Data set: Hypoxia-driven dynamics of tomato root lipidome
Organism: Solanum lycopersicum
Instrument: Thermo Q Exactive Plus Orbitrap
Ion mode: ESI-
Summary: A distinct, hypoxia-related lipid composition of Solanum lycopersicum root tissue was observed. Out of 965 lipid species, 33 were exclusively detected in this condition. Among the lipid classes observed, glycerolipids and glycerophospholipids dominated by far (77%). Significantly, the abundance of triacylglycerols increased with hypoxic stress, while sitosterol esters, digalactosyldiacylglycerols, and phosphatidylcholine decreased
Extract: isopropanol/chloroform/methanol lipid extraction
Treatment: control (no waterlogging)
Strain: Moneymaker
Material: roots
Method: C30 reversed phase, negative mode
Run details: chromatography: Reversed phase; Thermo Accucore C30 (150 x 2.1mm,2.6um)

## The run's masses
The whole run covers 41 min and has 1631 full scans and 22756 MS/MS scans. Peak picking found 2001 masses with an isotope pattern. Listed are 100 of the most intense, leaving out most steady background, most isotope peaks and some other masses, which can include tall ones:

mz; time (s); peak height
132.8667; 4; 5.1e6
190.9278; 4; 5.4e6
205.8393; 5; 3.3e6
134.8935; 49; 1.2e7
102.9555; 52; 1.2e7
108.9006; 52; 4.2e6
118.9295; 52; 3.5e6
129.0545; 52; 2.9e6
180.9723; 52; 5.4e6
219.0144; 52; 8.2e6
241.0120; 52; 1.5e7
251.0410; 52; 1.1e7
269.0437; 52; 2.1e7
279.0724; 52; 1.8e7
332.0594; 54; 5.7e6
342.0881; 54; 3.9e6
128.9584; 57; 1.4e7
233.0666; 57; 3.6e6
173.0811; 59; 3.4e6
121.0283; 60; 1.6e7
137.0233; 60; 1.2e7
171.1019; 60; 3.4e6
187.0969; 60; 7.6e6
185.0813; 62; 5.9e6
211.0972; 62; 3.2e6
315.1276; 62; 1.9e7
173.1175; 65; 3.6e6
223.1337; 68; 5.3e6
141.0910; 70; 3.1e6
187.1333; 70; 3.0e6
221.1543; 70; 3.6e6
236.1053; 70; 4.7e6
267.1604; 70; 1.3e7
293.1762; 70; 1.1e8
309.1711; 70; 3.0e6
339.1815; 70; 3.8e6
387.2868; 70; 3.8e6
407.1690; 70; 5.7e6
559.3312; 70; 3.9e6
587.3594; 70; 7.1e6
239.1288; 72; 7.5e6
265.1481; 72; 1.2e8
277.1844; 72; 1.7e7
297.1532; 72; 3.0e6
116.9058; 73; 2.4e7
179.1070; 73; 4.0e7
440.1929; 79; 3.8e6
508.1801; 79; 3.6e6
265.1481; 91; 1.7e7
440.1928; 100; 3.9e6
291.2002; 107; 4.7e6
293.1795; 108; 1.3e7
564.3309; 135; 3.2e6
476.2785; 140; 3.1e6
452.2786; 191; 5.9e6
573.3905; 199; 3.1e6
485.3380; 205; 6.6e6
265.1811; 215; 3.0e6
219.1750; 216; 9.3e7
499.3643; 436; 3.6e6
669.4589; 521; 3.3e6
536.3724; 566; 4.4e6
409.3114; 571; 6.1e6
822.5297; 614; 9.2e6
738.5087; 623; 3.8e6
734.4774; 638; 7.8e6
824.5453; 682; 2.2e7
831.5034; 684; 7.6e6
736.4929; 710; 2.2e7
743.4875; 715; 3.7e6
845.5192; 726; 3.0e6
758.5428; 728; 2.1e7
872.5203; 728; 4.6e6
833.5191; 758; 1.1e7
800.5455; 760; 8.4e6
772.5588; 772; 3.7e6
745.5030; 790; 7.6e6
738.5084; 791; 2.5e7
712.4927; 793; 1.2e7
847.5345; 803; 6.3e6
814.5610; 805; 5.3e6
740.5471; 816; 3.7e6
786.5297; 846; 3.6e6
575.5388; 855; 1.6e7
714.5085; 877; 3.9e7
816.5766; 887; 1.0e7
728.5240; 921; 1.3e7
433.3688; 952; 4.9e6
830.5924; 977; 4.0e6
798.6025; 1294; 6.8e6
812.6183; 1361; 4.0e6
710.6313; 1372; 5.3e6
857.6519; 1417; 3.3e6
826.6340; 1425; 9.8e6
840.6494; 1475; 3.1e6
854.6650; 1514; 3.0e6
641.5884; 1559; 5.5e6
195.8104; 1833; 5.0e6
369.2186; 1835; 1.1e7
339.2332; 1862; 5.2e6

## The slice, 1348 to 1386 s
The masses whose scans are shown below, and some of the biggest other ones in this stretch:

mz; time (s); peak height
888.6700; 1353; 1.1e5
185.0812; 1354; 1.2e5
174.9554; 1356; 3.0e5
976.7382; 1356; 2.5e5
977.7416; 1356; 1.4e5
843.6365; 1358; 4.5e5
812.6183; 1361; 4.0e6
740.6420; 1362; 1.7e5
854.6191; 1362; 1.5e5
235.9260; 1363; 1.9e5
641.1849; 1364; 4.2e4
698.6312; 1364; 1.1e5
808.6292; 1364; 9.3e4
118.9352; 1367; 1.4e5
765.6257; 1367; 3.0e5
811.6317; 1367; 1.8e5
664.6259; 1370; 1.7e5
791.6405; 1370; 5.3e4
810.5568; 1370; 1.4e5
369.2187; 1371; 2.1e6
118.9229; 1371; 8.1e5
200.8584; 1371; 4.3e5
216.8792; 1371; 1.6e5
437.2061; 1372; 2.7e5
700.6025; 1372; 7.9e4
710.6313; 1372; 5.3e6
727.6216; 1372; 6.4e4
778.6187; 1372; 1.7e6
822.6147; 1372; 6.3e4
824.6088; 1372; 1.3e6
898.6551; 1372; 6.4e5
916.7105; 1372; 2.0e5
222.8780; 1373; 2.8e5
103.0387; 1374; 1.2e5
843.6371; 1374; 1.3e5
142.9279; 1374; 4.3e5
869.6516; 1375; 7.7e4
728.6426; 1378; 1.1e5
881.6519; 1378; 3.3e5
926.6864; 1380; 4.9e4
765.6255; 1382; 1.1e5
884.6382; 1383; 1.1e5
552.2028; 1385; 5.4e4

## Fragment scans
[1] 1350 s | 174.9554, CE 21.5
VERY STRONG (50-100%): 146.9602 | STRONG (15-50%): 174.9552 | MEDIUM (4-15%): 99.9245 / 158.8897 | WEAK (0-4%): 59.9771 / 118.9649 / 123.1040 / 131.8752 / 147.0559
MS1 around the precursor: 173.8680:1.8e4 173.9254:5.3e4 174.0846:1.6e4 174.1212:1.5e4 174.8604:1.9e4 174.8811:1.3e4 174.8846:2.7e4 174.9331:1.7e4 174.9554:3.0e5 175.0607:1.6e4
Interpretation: Likely inorganic or metal-containing ion. This scan alone may not settle the call.

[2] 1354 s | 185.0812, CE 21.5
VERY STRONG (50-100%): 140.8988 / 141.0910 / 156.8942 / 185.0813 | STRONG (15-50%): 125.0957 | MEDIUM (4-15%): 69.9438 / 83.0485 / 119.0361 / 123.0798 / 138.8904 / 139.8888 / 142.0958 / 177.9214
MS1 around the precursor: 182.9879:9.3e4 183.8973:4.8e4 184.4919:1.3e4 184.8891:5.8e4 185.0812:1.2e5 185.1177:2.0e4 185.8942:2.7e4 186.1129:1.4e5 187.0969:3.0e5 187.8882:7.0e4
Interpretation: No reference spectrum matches. No formula scored well. Neutral losses: CO2 to 141.0910.

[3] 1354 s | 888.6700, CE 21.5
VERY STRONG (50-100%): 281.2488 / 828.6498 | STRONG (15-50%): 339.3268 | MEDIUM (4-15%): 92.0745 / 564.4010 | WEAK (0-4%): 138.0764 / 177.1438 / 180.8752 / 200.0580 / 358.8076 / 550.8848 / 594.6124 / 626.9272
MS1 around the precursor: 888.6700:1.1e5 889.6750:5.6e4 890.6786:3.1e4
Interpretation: [M+HCOO]- of PC 18:1_22:0, C48H94NO8P (rule-based lipid annotation).
Peak formulas, by exact mass: 828.6498 C47H91NO8P- (C2H4O2 lost); 339.3268 C22H43O2-; 281.2488 C18H33O2-

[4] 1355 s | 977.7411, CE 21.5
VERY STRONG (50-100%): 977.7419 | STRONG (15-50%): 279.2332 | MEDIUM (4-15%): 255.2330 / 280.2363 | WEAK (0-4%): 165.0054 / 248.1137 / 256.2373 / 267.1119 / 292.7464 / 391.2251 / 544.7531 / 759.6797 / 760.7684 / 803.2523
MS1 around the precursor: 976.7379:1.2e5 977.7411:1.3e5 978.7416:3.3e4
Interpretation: [M-H]- of C57H104NO9P; a weak lead is CCCCCC=CCC=CCCCCCCCCCC(=O)OC(COC(=O)CCCCCCCC=CC=CCCCCCC)COP(=O)(O)OCCNC(=O)CCCCCCCCCCCCC or something close to it. The selected precursor is its M+1 isotope peak.

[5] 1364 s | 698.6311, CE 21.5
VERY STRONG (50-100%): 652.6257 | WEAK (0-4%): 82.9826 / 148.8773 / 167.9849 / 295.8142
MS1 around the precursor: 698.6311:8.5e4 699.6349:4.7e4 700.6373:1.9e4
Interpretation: The ion is C42H84NO6-.
Peak formulas, by exact mass: 652.6257 C41H82NO4- (CH2O2 lost)

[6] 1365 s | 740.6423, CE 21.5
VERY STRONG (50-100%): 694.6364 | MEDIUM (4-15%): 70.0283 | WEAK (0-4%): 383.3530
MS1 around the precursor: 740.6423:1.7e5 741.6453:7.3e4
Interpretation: The ion is C44H86NO7-.
Peak formulas, by exact mass: 694.6364 C43H84NO5- (CH2O2 lost)

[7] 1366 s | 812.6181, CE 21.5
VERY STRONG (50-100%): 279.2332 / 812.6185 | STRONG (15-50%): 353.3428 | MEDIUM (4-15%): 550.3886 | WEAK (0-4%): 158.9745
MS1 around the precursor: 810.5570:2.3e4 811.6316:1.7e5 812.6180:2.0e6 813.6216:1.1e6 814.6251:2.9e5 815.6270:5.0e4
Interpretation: [M-H]- of PE 18:2_23:0, C46H88NO8P (rule-based lipid annotation).
Peak formulas, by exact mass: 812.6185 C46H87NO8P- (precursor); 550.3886 C28H57NO7P-; 353.3428 C23H45O2-; 279.2332 C18H31O2-

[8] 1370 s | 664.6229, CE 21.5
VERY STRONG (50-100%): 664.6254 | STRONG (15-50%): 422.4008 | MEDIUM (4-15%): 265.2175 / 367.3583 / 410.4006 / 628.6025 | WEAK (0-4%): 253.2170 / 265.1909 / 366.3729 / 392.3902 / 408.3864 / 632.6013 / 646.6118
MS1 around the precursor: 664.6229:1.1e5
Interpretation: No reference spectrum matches. No formula scored well. Neutral losses: H2O to 646.6118, 2 H2O to 628.6025.

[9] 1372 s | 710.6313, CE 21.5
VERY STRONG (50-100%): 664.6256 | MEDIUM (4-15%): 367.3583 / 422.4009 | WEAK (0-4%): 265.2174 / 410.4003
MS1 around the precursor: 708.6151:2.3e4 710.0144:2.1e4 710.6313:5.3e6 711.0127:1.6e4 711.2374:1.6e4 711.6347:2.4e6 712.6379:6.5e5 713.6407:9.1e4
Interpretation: The ion is C43H84NO6-.
Peak formulas, by exact mass: 664.6256 C42H82NO4- (CH2O2 lost); 422.4009 C27H52NO2-; 367.3583 C24H47O2-

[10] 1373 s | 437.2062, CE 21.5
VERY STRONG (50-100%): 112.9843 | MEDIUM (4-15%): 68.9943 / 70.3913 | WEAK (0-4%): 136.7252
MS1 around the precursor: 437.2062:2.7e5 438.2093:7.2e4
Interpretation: Tentative composition C23H30N2NaO5-. This ion alone may not settle the call.

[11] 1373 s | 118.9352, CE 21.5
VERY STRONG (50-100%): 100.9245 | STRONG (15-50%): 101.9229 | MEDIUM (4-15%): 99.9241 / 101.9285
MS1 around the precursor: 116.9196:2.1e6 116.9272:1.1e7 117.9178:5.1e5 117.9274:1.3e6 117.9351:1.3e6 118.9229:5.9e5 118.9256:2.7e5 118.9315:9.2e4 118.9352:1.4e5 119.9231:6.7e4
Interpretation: Likely inorganic or metal-containing ion. The spectrum may be mixed.

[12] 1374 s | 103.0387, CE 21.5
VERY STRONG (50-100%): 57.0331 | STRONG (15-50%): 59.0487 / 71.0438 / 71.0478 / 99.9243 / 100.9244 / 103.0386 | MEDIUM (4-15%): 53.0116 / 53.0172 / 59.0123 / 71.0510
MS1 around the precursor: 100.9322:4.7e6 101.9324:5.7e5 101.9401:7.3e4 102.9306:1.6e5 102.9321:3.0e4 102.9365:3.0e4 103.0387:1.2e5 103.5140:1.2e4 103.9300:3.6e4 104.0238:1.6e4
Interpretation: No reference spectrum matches. No formula scored well. Neutral losses: CH2O2 to 57.0331. The spectrum may be mixed.

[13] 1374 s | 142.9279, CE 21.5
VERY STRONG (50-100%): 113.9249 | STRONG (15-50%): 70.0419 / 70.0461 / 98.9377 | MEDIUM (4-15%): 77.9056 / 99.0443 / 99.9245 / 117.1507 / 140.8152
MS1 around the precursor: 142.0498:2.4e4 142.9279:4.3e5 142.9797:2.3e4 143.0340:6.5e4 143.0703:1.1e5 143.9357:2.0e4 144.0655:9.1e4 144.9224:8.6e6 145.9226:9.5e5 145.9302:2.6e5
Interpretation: Likely inorganic or metal-containing ion.

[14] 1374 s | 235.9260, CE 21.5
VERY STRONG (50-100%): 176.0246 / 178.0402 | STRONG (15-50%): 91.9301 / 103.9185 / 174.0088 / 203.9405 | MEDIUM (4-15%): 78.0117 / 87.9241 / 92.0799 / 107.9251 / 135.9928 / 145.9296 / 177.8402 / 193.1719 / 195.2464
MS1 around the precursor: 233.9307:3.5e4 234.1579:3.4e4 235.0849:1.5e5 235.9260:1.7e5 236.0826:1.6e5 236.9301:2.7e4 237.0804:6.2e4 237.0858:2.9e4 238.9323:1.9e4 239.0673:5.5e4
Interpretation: Likely inorganic or metal-containing ion.

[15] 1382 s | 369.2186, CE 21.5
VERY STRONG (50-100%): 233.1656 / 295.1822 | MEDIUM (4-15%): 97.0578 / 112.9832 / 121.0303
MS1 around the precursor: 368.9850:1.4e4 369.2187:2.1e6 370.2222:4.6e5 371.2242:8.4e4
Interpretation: Tentative composition C22H29N2O3-. This scan alone may not settle the call.
Peak formulas, by exact mass: 295.1822 C19H23N2O- (C3H6O2 lost); 233.1656 C14H21N2O-; 121.0303 C7H5O2-

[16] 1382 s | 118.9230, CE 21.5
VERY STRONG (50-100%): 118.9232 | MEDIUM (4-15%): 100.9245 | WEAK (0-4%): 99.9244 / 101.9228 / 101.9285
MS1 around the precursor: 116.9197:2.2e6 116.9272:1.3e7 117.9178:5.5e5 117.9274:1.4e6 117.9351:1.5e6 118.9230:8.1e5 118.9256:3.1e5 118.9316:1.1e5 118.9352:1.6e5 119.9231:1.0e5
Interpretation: Likely inorganic or metal-containing ion.

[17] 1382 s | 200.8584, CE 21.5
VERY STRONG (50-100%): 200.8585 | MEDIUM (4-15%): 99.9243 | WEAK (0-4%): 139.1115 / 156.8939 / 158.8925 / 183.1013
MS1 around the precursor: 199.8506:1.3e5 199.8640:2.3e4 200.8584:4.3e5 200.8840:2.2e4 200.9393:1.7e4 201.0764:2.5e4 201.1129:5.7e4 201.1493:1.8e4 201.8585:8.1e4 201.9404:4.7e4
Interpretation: Likely inorganic or metal-containing ion.

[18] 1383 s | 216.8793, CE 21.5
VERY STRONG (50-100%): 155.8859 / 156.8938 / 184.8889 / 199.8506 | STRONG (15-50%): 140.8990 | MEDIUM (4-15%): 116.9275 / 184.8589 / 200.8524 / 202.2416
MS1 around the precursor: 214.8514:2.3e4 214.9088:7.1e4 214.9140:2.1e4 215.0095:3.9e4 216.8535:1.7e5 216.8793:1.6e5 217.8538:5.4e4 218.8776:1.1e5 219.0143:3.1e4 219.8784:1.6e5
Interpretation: Likely inorganic or metal-containing ion. The spectrum may be mixed.

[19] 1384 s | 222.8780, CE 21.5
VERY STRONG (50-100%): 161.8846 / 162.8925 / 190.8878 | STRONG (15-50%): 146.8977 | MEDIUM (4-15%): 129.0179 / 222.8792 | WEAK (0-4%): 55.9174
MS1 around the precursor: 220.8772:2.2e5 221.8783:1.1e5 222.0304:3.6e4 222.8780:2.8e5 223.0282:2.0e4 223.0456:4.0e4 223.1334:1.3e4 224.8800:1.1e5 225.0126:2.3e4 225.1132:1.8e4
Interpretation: Likely inorganic or metal-containing ion.

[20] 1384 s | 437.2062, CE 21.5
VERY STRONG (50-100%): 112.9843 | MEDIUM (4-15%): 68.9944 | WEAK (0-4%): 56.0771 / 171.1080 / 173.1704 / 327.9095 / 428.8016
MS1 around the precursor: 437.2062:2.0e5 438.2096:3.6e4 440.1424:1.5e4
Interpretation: Tentative composition C23H30N2NaO5-. This ion alone may not settle the call.

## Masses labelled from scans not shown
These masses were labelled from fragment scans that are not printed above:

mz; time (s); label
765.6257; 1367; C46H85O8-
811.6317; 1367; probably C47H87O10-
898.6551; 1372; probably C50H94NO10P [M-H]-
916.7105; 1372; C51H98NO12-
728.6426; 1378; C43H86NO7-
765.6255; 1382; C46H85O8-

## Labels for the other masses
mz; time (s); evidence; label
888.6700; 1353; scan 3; PC 18:1_22:0, C48H94NO8P [M+HCOO]-
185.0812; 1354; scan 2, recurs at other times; unknown (perhaps background, or a peak's tail)
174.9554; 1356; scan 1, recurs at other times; probably an inorganic or metal-containing ion (perhaps background, or a peak's tail)
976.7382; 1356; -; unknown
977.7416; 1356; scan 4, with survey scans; probably an isotope peak of 976.7382
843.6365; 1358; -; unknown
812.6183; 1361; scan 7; PE 18:2_23:0, C46H88NO8P [M-H]-
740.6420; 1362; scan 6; C44H86NO7-
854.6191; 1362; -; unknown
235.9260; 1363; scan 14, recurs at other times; probably an inorganic or metal-containing ion (perhaps background, or a peak's tail)
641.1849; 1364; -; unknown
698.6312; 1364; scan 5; C42H84NO6-
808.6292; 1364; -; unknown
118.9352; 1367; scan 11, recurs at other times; probably an inorganic or metal-containing ion (perhaps background, or a peak's tail)
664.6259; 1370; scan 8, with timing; probably [M-H]- of the molecule that gives 710.6313 (C42H83NO4)
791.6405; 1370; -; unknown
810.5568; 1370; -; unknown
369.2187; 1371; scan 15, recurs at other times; tentatively C22H29N2O3- (perhaps background, or a peak's tail)
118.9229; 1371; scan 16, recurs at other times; probably an inorganic or metal-containing ion (perhaps background, or a peak's tail)
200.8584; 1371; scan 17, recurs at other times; probably an inorganic or metal-containing ion (perhaps background, or a peak's tail)
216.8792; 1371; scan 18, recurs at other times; probably an inorganic or metal-containing ion (perhaps background, or a peak's tail)
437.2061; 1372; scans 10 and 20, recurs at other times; tentatively C23H30N2NaO5- (perhaps background, or a peak's tail)
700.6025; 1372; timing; probably [M+Cl]- of the molecule that gives 710.6313 (C42H83NO4)
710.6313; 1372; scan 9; C43H84NO6-, which with 664.6259, 700.6025, 727.6216 and 778.6187 fits [M+HCOO]- of C42H83NO4
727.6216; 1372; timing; probably [M+NO3]- of the molecule that gives 710.6313 (C42H83NO4)
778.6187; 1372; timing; probably [M+HCOO+HCOONa]- of the molecule that gives 710.6313 (C42H83NO4)
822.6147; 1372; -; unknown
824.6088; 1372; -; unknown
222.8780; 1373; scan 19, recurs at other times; probably an inorganic or metal-containing ion (perhaps background, or a peak's tail)
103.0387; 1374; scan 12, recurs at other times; unknown (perhaps background, or a peak's tail)
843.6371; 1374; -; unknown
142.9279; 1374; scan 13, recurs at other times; probably an inorganic or metal-containing ion (perhaps background, or a peak's tail)
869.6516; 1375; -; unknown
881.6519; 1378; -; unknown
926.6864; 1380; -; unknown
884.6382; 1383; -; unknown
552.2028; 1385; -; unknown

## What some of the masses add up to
- At 1372 s, 5 masses probably come from one molecule, C42H83NO4: 710.6313 [M+HCOO]-, 664.6259 [M-H]-, 700.6025 [M+Cl]-, 727.6216 [M+NO3]- and 778.6187 [M+HCOO+HCOONa]-.